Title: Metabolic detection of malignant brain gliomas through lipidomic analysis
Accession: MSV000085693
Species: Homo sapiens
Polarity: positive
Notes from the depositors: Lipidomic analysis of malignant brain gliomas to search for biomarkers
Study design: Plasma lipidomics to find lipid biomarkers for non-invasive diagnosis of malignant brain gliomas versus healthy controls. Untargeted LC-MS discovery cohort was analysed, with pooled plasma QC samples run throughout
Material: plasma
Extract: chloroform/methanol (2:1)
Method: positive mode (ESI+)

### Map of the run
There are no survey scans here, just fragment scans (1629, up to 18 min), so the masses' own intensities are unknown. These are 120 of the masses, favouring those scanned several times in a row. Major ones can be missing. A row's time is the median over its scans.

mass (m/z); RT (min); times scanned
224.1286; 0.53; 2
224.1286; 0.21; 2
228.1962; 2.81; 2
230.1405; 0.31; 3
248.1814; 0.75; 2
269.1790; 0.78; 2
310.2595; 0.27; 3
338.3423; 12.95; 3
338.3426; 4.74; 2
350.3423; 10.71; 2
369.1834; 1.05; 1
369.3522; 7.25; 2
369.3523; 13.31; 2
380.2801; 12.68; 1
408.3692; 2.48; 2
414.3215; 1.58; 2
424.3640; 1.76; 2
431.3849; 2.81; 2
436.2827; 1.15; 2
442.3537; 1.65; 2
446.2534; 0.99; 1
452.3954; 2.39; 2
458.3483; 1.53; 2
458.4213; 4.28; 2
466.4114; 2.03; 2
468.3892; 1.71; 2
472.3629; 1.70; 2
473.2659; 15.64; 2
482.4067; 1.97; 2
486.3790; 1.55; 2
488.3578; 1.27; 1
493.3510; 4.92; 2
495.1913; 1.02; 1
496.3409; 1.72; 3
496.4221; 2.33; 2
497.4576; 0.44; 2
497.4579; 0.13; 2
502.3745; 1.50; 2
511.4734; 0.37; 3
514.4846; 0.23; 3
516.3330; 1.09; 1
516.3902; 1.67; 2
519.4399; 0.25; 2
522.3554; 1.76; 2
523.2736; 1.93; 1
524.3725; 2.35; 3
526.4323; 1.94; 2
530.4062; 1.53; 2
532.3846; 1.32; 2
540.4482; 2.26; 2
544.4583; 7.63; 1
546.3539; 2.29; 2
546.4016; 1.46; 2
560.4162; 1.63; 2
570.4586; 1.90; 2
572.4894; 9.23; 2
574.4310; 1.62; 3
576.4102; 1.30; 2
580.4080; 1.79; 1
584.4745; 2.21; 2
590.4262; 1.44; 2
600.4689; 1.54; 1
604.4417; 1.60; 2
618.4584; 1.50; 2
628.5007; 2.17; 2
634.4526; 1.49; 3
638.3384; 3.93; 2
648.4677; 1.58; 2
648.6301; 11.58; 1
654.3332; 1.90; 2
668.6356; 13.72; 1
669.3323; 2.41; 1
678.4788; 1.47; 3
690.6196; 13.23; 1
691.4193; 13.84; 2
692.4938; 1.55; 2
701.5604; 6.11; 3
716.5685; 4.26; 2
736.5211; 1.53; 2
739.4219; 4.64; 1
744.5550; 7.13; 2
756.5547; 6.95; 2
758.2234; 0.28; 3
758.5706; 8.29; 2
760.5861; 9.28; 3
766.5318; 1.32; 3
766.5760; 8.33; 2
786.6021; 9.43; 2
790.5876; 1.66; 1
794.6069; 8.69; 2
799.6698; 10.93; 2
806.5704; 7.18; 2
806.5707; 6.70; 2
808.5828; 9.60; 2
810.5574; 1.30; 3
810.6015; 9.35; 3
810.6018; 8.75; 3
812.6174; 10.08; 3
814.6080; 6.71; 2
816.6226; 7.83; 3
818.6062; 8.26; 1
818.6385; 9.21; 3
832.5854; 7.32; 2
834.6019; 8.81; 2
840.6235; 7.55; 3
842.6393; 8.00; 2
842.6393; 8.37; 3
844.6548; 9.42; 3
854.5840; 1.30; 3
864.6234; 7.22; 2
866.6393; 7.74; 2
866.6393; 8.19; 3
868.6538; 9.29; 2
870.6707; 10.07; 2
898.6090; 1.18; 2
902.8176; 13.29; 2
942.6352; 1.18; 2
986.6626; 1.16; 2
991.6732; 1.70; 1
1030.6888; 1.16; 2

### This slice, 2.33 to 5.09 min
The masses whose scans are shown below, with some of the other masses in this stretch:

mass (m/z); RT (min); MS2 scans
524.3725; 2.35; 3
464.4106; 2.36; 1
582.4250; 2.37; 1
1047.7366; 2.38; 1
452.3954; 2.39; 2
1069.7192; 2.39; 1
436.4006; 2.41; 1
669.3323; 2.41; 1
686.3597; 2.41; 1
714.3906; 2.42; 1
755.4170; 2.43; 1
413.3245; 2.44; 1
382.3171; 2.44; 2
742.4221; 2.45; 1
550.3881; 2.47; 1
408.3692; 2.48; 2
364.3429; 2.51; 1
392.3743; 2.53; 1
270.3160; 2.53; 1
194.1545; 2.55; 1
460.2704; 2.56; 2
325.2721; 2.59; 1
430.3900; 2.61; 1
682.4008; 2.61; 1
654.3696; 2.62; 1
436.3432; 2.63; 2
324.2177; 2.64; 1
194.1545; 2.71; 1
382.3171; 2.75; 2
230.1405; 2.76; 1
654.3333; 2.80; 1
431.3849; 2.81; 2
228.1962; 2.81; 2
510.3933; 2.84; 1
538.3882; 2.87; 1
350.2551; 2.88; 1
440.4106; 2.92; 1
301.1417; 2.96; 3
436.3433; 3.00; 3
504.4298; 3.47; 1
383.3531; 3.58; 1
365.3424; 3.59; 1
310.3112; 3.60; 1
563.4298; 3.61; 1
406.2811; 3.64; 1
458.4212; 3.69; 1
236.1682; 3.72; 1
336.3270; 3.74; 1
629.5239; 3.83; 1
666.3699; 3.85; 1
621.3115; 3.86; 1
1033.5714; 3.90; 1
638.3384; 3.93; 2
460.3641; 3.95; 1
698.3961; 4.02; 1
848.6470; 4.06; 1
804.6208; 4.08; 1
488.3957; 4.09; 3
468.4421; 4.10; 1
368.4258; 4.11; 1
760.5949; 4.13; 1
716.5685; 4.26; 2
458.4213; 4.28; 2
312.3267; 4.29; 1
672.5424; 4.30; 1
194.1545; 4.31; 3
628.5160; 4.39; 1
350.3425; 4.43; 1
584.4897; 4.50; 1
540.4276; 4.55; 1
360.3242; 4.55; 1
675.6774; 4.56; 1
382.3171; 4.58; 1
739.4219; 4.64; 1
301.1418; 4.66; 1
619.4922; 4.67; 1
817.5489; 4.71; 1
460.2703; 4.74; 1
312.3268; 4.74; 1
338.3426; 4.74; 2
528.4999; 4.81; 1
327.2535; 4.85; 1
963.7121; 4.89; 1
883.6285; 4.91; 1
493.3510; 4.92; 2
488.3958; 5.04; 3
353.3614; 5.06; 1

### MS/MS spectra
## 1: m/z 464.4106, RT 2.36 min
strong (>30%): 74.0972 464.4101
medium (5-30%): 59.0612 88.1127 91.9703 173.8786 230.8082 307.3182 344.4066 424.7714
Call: Ranked ion formulas (unconfirmed): C29H54NO3+, score 0.70. The first would be C29H53NO3 as [M+H]+. If C29H54NO3+: assigned ions: 88.1127 C5H14N+, 74.0972 C4H12N+.

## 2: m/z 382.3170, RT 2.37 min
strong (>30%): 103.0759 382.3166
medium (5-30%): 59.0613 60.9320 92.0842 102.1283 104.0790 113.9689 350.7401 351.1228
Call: Small ions: 103.0759 C5H11O2+, 102.1283 C6H16N+.

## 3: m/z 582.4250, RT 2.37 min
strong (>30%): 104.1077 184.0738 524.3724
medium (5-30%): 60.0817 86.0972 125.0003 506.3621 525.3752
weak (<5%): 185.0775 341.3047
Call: Small ions: 104.1077 C5H14NO+, 86.0972 C5H12N+. Commonly read as 104.1077 (choline), though other structures fit.

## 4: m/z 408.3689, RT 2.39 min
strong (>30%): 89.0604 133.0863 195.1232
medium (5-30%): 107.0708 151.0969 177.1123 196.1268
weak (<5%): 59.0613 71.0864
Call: [M+NH4]+ of C22H46O5; a weak lead is 2-[2-[2-(2-tetradecoxyethoxy)ethoxy]ethoxy]ethanol, CCCCCCCCCCCCCCOCCOCCOCCOCCO or something close to it. Class: Organooxygen compounds.
Peaks: 107.0708 = C4H11O3+ | 151.0969 = C6H15O4+ | 195.1232 = C8H19O5+

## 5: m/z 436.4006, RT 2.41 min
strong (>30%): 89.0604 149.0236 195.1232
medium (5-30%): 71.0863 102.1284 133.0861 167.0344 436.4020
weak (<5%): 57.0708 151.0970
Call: Best ion formula, uncertain: C24H54NO5+.
Peaks: 57.0708 = C4H9+ | 71.0863 = C5H11+ | 151.0970 = C6H15O4+ | 195.1232 = C8H19O5+ | 436.4020 = C24H54NO5+ (precursor)

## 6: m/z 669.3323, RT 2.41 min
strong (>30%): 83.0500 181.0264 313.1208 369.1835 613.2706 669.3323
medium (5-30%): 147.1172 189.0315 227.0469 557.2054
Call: C34H55O9P2+; most likely C34H54O9P2 as [M+H]+. No structure assigned.
Peaks: 83.0500 = C5H7O+ | 147.1172 = C11H15+ | 181.0264 = C5H10O5P+ | 189.0315 = C7H10O4P+ | 313.1208 = C15H22O5P+ | 369.1835 = C19H30O5P+ | 613.2706 = C30H47O9P2+ (loss of C4H8) | 669.3323 = C34H55O9P2+ (precursor)
Possible structures for C34H54O9P2 [M+H]+ (probability): COP(=O)(OCC1(CO)COP(=O)(Oc2ccc(C(C)(C)C)cc2C(C)(C)C)OC1)Oc1ccc(C(C)(C)C)cc1C(C)(C)C (in silico), p=0.19 | not listed, p=0.81

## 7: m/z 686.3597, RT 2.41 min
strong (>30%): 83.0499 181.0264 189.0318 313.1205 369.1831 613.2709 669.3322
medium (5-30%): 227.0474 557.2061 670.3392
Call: Appears at about the same time as scan 6, and the two masses fit one molecule, C34H54O9P2, as [M+H]+ there and [M+NH4]+ here. So this ion is probably C34H58NO9P2+.
Peaks: 83.0499 = C5H7O+ | 181.0264 = C5H10O5P+ | 189.0318 = C7H10O4P+ | 227.0474 = C10H12O4P+ | 313.1205 = C15H22O5P+ | 369.1831 = C19H30O5P+ | 613.2709 = C30H47O9P2+ (loss of C4H11N)

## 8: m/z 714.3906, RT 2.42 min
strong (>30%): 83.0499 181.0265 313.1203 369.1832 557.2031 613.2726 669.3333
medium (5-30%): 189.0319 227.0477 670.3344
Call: Neutral losses: C2H7N to 669.3333. Small ions: 83.0499 C5H7O+.

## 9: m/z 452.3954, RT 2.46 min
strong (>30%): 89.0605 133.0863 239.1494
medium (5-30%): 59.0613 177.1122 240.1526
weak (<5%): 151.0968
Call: Likely CCCCCCCCCCCCCCOCCOCCOCCOCCOCCO or a close isomer (C24H50O6, [M+NH4]+). Class: Organooxygen compounds.
Peaks: 239.1494 = C10H23O6+

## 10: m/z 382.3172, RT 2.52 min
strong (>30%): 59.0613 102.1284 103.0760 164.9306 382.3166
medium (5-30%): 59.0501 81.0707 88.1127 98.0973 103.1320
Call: Small ions: 103.0760 C5H11O2+, 102.1284 C6H16N+, 98.0973 C6H12N+, 88.1127 C5H14N+, 81.0707 C6H9+.

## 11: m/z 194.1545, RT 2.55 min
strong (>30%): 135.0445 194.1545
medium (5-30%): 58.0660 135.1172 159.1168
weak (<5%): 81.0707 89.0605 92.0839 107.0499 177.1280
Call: C12H20NO+; most likely C12H19NO as [M+H]+. No structure assigned.

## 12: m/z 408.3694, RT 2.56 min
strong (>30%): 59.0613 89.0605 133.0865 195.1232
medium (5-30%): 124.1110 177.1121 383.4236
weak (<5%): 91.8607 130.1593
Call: C22H50NO5+; most likely C22H46O5 as [M+NH4]+. No structure assigned. Class: Organooxygen compounds.
Peaks: 195.1232 = C8H19O5+
Possible structures for C22H46O5 [M+NH4]+ (probability): 2-[2-[2-(2-tetradecoxyethoxy)ethoxy]ethoxy]ethanol, CCCCCCCCCCCCCCOCCOCCOCCOCCO, p=0.15 | CCCCCCCCCCCCC(C)OCCOCCOCCOCCO (in silico), p=0.03 | not listed, p=0.82

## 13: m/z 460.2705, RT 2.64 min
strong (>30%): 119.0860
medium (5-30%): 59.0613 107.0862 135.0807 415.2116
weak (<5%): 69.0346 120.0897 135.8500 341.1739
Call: Small ions: 135.0807 C9H11O+, 119.0860 C9H11+, 107.0862 C8H11+.

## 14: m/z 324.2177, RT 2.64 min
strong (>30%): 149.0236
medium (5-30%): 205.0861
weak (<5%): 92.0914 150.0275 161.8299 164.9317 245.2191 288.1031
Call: [M+NH4]+ of C18H26O4; a weak lead is 2-O-(3-methylbutyl) 1-O-pentyl benzene-1,2-dicarboxylate, CCCCCOC(=O)c1ccccc1C(=O)OCCC(C)C or something close to it. Class: Benzene and substituted derivatives.
Peaks: 149.0236 = C8H5O3+

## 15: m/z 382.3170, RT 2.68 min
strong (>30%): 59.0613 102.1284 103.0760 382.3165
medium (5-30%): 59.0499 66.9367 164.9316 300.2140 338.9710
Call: Small ions: 103.0760 C5H11O2+, 102.1284 C6H16N+, 59.0499 C3H7O+.

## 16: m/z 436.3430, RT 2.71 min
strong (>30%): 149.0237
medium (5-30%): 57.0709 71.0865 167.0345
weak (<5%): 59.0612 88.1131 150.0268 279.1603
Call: C26H46NO4+; most likely C26H42O4 as [M+NH4]+. No structure assigned. Class: Benzene and substituted derivatives.
Peaks: 57.0709 = C4H9+ | 71.0865 = C5H11+ | 149.0237 = C8H5O3+ | 167.0345 = C8H7O4+
Possible structures for C26H42O4 [M+NH4]+ (probability): Dinonyl phthalate, CCCCCCCCCOC(=O)c1ccccc1C(=O)OCCCCCCCCC, p=0.11 | Octyl decyl phthalate, CCCCCCCCCCOC(=O)c1ccccc1C(=O)OCCCCCCCC, p=0.05 | 1-O-heptyl 2-O-undecyl benzene-1,2-dicarboxylate, CCCCCCCCCCCOC(=O)c1ccccc1C(=O)OCCCCCCC, p=0.04 | bis(2-ethylheptyl) benzene-1,2-dicarboxylate, CCCCCC(CC)COC(=O)c1ccccc1C(=O)OCC(CC)CCCCC, p=0.03 | not listed, p=0.77

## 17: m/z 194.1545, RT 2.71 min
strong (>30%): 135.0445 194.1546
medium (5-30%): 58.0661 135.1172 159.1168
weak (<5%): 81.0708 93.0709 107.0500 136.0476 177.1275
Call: C12H20NO+; most likely C12H19NO as [M+H]+. No structure assigned.

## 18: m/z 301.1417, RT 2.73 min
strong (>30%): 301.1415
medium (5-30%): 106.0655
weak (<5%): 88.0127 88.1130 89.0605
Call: Best ion formula, uncertain: C16H22NaO4+. May be an in-source fragment.

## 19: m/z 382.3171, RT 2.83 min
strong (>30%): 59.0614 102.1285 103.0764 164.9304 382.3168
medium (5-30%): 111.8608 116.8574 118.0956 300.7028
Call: Small ions: 103.0764 C5H11O2+, 102.1285 C6H16N+.

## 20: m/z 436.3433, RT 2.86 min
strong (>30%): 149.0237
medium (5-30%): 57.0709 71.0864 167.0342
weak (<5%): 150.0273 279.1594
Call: C26H46NO4+; most likely C26H42O4 as [M+NH4]+. No structure assigned. Class: Benzene and substituted derivatives.
Peaks: 57.0709 = C4H9+ | 71.0864 = C5H11+ | 149.0237 = C8H5O3+ | 167.0342 = C8H7O4+
Possible structures for C26H42O4 [M+NH4]+ (probability): Dinonyl phthalate, CCCCCCCCCOC(=O)c1ccccc1C(=O)OCCCCCCCCC, p=0.11 | Octyl decyl phthalate, CCCCCCCCCCOC(=O)c1ccccc1C(=O)OCCCCCCCC, p=0.05 | 1-O-heptyl 2-O-undecyl benzene-1,2-dicarboxylate, CCCCCCCCCCCOC(=O)c1ccccc1C(=O)OCCCCCCC, p=0.04 | bis(2-ethylheptyl) benzene-1,2-dicarboxylate, CCCCCC(CC)COC(=O)c1ccccc1C(=O)OCC(CC)CCCCC, p=0.03 | not listed, p=0.77

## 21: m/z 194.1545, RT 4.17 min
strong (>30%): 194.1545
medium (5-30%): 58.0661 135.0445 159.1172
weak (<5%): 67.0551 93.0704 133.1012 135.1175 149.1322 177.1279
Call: C12H20NO+; most likely C12H19NO as [M+H]+. No structure assigned.

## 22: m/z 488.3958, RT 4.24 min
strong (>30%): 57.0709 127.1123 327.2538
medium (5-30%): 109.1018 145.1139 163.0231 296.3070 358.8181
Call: Best ion formula, uncertain: C27H54NO6+.
Peaks: 57.0709 = C4H9+ | 109.1018 = C8H13+ | 127.1123 = C8H15O+ | 327.2538 = C19H35O4+

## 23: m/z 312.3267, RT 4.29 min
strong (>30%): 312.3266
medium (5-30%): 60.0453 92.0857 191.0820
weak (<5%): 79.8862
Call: Best ion formula, uncertain: C20H42NO+.

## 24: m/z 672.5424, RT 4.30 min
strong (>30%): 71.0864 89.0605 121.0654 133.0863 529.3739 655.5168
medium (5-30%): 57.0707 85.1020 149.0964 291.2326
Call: [M+NH4]+ of C38H70O8; a weak lead is CCCCCCCCCCCCCCCCCCc1ccc(OCCOCCOCCOCCOCCOCCOCCO)cc1 or something close to it.
Peaks: 57.0707 = C4H9+ | 71.0864 = C5H11+ | 85.1020 = C6H13+ | 121.0654 = C8H9O+ | 149.0964 = C10H13O+ | 291.2326 = C19H31O2+ | 655.5168 = C38H71O8+ (loss of NH3)
Possible structures for C38H70O8 [M+NH4]+ (probability): CCCCCCCCCCCCCCCCCCc1ccc(OCCOCCOCCOCCOCCOCCOCCO)cc1, p=0.08 | CCCCCCCCCOCCOCCOCCOCCOCCOCCOCCOc1ccc(CCCCCCCCC)cc1 (in silico), p=0.03 | not listed, p=0.89

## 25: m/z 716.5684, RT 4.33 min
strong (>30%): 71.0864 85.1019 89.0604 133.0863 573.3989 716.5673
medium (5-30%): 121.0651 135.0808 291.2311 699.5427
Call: [M+NH4]+ of C40H74O9; a weak lead is CCCCCCCCCCCCCCCCCCc1ccc(OCCOCCOCCOCCOCCOCCOCCOCCO)cc1 or something close to it. Class: Phenol ethers.
Peaks: 71.0864 = C5H11+ | 85.1019 = C6H13+ | 121.0651 = C8H9O+ | 135.0808 = C9H11O+ | 699.5427 = C40H75O9+ (loss of NH3) | 716.5673 = C40H78NO9+ (precursor)
Possible structures for C40H74O9 [M+NH4]+ (probability): CCCCCCCCCCCCCCCCCCc1ccc(OCCOCCOCCOCCOCCOCCOCCOCCO)cc1, p=0.12 | not listed, p=0.88

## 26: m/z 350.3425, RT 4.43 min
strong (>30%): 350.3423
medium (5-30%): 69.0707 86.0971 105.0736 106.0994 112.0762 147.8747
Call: C23H44NO+; most likely C23H43NO as [M+H]+. No structure assigned.
Peaks: 69.0707 = C5H9+ | 86.0971 = C5H12N+ | 112.0762 = C6H10NO+ | 350.3423 = C23H44NO+ (precursor)

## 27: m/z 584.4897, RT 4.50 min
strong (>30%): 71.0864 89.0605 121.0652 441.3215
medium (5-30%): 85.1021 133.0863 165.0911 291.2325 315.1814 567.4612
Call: The ion is C34H66NO6+.
Peaks: 71.0864 = C5H11+ | 85.1021 = C6H13+ | 121.0652 = C8H9O+ | 165.0911 = C10H13O2+ | 291.2325 = C19H31O2+ | 315.1814 = C16H27O6+

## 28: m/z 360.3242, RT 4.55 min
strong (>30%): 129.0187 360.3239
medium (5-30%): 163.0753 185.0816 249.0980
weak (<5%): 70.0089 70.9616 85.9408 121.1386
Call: The ion is C22H43NNaO+. Another ion of the same compound would help confirm this.

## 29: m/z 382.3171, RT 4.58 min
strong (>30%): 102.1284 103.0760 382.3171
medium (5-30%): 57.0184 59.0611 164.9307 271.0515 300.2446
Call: Small ions: 103.0760 C5H11O2+, 102.1284 C6H16N+, 59.0611 C2H7N2+.

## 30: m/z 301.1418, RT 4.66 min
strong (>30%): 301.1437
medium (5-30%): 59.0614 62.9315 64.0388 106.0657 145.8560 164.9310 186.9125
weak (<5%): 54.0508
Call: The ion is C16H22NaO4+. May be an in-source fragment.

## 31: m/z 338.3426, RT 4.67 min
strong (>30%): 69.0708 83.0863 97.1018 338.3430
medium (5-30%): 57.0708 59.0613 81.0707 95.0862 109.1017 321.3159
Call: C22H44NO+; most likely C22H43NO as [M+H]+. No structure assigned.
Peaks: 57.0708 = C4H9+ | 69.0708 = C5H9+ | 81.0707 = C6H9+ | 83.0863 = C6H11+ | 95.0862 = C7H11+ | 97.1018 = C7H13+ | 109.1017 = C8H13+ | 321.3159 = C22H41O+ (loss of NH3) | 338.3430 = C22H44NO+ (precursor)

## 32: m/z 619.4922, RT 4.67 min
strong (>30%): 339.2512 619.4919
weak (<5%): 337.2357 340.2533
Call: Best ion formula, uncertain: C36H68NaO6+.
Peaks: 337.2357 = C18H34NaO4+ | 339.2512 = C18H36NaO4+ | 619.4919 = C36H68NaO6+ (precursor)

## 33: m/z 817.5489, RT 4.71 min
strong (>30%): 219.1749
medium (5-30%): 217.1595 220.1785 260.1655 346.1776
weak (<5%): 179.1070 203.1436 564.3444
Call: C48H73N4O7+; most likely C48H69N3O7 as [M+NH4]+. No structure assigned. Class: Benzene and substituted derivatives.
Peaks: 217.1595 = C15H21O+ | 219.1749 = C15H23O+ | 260.1655 = C16H22NO2+ | 346.1776 = C18H24N3O4+
Possible structures for C48H69N3O7 [M+NH4]+ (probability): CC(C)(C)c1cc(Cn2c(=O)n(Cc3cc(C(C)(C)C)c(O)c(C(C)(C)C)c3)c(=O)n(Cc3cc(C(C)(C)C)c(O)c(C(C)(C)CO)c3)c2=O)cc(C(C)(C)C)c1O (in silico), p=0.06 | CC(C)(C)c1cc(Cn2c(=O)n(Cc3cc(C(C)(C)C)c(O)c(C(C)(C)C)c3)c(=O)n(C(O)c3cc(C(C)(C)C)c(O)c(C(C)(C)C)c3)c2=O)cc(C(C)(C)C)c1O (in silico), p=0.06 | not listed, p=0.88

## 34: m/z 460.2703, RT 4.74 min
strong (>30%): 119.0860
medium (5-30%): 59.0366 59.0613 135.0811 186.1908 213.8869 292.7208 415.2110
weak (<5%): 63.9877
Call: Small ions: 135.0811 C9H11O+, 119.0860 C9H11+. Ranked ion formulas (unconfirmed): C26H38NO6+, score 0.34.

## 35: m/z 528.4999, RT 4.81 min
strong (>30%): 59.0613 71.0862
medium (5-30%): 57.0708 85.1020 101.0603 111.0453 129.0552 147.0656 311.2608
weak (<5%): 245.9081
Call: C32H66NO4+; most likely C32H62O4 as [M+NH4]+. No structure assigned. Some main peaks are unassigned, so the spectrum may be mixed.

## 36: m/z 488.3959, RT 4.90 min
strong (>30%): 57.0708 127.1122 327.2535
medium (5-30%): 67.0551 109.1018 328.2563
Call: Best ion formula, uncertain: C27H54NO6+.
Peaks: 57.0708 = C4H9+ | 67.0551 = C5H7+ | 109.1018 = C8H13+ | 127.1122 = C8H15O+ | 327.2535 = C19H35O4+

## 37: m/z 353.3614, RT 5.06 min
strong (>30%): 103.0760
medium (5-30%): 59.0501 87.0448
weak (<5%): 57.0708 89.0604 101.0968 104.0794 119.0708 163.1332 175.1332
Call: Best ion formula, uncertain: C23H46NO+. The selected precursor is its M+1 isotope peak.

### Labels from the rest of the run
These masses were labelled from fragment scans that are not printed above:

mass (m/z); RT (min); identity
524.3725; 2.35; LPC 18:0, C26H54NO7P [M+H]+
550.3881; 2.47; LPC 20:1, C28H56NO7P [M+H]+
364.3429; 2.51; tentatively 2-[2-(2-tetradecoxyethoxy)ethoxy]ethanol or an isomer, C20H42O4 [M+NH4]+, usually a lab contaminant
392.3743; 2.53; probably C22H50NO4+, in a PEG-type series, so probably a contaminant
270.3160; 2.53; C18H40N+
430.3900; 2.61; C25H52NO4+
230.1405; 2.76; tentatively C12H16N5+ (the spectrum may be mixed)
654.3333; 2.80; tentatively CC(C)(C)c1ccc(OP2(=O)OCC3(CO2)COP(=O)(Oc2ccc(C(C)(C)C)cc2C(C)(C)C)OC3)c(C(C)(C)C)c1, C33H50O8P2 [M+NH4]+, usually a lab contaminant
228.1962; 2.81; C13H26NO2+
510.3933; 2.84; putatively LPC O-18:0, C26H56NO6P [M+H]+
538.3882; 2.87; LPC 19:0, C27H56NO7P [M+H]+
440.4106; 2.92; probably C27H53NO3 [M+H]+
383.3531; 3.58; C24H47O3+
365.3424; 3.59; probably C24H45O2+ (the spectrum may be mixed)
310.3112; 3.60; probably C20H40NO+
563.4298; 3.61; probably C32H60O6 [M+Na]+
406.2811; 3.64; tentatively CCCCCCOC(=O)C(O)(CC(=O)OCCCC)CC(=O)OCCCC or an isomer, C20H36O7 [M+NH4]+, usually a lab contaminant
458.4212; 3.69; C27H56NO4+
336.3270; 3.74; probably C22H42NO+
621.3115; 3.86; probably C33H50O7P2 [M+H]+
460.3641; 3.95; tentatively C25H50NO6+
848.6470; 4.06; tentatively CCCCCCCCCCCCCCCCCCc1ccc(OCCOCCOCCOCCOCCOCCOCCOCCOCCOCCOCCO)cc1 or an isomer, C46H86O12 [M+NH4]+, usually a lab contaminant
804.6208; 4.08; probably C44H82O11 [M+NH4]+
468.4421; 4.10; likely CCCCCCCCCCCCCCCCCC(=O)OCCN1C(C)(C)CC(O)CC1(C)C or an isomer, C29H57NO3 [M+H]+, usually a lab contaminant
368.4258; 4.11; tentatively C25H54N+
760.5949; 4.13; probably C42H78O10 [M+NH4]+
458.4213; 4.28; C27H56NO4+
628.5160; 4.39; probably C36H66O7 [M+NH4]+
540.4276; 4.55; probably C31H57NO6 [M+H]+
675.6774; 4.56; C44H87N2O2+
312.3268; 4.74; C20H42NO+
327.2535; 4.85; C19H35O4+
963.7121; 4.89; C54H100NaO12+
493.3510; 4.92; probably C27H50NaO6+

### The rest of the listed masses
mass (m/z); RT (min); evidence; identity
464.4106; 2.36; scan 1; unlabelled
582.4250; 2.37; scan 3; unlabelled
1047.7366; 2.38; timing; probably [2M+H]+ of the molecule that gives 524.3725 (LPC 18:0)
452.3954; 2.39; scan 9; likely CCCCCCCCCCCCCCOCCOCCOCCOCCOCCO or an isomer, C24H50O6 [M+NH4]+, usually a lab contaminant
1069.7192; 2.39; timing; probably [2M+Na]+ of the molecule that gives 524.3725 (LPC 18:0)
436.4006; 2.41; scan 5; tentatively C24H54NO5+, in a PEG-type series, so probably a contaminant
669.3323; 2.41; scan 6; probably C34H54O9P2 [M+H]+
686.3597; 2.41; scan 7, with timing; probably [M+NH4]+ of the molecule that gives 669.3323 (C34H54O9P2)
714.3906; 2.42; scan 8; unlabelled
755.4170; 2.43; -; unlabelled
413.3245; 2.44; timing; probably [M+Na]+ of the molecule that gives 408.3692 (C22H46O5), usually a lab contaminant
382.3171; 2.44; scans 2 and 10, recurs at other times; unlabelled (perhaps background, or a peak's tail)
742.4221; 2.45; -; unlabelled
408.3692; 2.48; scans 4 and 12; tentatively 2-[2-[2-(2-tetradecoxyethoxy)ethoxy]ethoxy]ethanol or an isomer, C22H46O5 [M+NH4]+, usually a lab contaminant
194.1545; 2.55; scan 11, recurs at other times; probably C12H19NO [M+H]+ (perhaps background, or a peak's tail)
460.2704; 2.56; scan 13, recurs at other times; unlabelled (perhaps background, or a peak's tail)
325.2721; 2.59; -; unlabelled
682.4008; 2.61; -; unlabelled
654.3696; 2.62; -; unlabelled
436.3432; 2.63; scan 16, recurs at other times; probably C26H42O4 [M+NH4]+ (perhaps background, or a peak's tail)
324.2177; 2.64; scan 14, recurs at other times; tentatively 2-O-(3-methylbutyl) 1-O-pentyl benzene-1,2-dicarboxylate or an isomer, C18H26O4 [M+NH4]+, usually a lab contaminant (perhaps background, or a peak's tail)
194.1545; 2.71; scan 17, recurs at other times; probably C12H19NO [M+H]+ (perhaps background, or a peak's tail)
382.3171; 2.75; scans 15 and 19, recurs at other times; unlabelled (perhaps background, or a peak's tail)
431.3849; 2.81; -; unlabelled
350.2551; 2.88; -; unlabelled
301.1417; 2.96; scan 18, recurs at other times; tentatively C16H22NaO4+ (perhaps background, or a peak's tail)
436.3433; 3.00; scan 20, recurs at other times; probably C26H42O4 [M+NH4]+ (perhaps background, or a peak's tail)
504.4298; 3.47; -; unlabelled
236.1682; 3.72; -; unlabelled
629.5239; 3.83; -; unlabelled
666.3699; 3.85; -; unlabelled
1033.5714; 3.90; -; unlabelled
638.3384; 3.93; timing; probably [M+NH4]+ of the molecule that gives 621.3115 (C33H50O7P2)
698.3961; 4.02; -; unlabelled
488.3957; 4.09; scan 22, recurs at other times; tentatively C27H54NO6+ (perhaps background, or a peak's tail)
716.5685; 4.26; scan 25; tentatively CCCCCCCCCCCCCCCCCCc1ccc(OCCOCCOCCOCCOCCOCCOCCOCCO)cc1 or an isomer, C40H74O9 [M+NH4]+, usually a lab contaminant
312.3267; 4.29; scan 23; tentatively C20H42NO+
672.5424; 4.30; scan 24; tentatively CCCCCCCCCCCCCCCCCCc1ccc(OCCOCCOCCOCCOCCOCCOCCO)cc1 or an isomer, C38H70O8 [M+NH4]+, usually a lab contaminant
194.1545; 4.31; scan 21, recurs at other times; probably C12H19NO [M+H]+ (perhaps background, or a peak's tail)
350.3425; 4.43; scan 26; probably C23H43NO [M+H]+
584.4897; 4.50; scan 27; C34H66NO6+
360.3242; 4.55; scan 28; probably C22H43NNaO+
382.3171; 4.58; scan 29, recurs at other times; unlabelled (perhaps background, or a peak's tail)
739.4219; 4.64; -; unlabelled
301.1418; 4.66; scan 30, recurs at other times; probably C16H22NaO4+ (perhaps background, or a peak's tail)
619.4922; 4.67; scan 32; tentatively C36H68NaO6+
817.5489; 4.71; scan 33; probably C48H69N3O7 [M+NH4]+
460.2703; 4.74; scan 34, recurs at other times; unlabelled (perhaps background, or a peak's tail)
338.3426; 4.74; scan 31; probably C22H43NO [M+H]+
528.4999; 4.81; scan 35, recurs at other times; probably C32H62O4 [M+NH4]+ (the spectrum may be mixed) (perhaps background, or a peak's tail)
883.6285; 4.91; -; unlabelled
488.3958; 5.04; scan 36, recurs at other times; tentatively C27H54NO6+ (perhaps background, or a peak's tail)
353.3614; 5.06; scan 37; perhaps an isotope peak of C23H46NO+

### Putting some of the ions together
- At 2.35 min, 3 masses probably come from one molecule, LPC 18:0 (C26H54NO7P): 524.3725 [M+H]+, 1047.7366 [2M+H]+ and 1069.7192 [2M+Na]+.
- At 2.41 min, 2 masses probably come from one molecule, C34H54O9P2: 669.3323 [M+H]+ and 686.3597 [M+NH4]+.
- At 2.48 min, 2 masses probably come from one molecule, tentatively 2-[2-[2-(2-tetradecoxyethoxy)ethoxy]ethoxy]ethanol or an isomer (C22H46O5), usually a lab contaminant: 408.3692 [M+NH4]+ and 413.3245 [M+Na]+.
- At 3.86 min, 2 masses probably come from one molecule, C33H50O7P2: 621.3115 [M+H]+ and 638.3384 [M+NH4]+.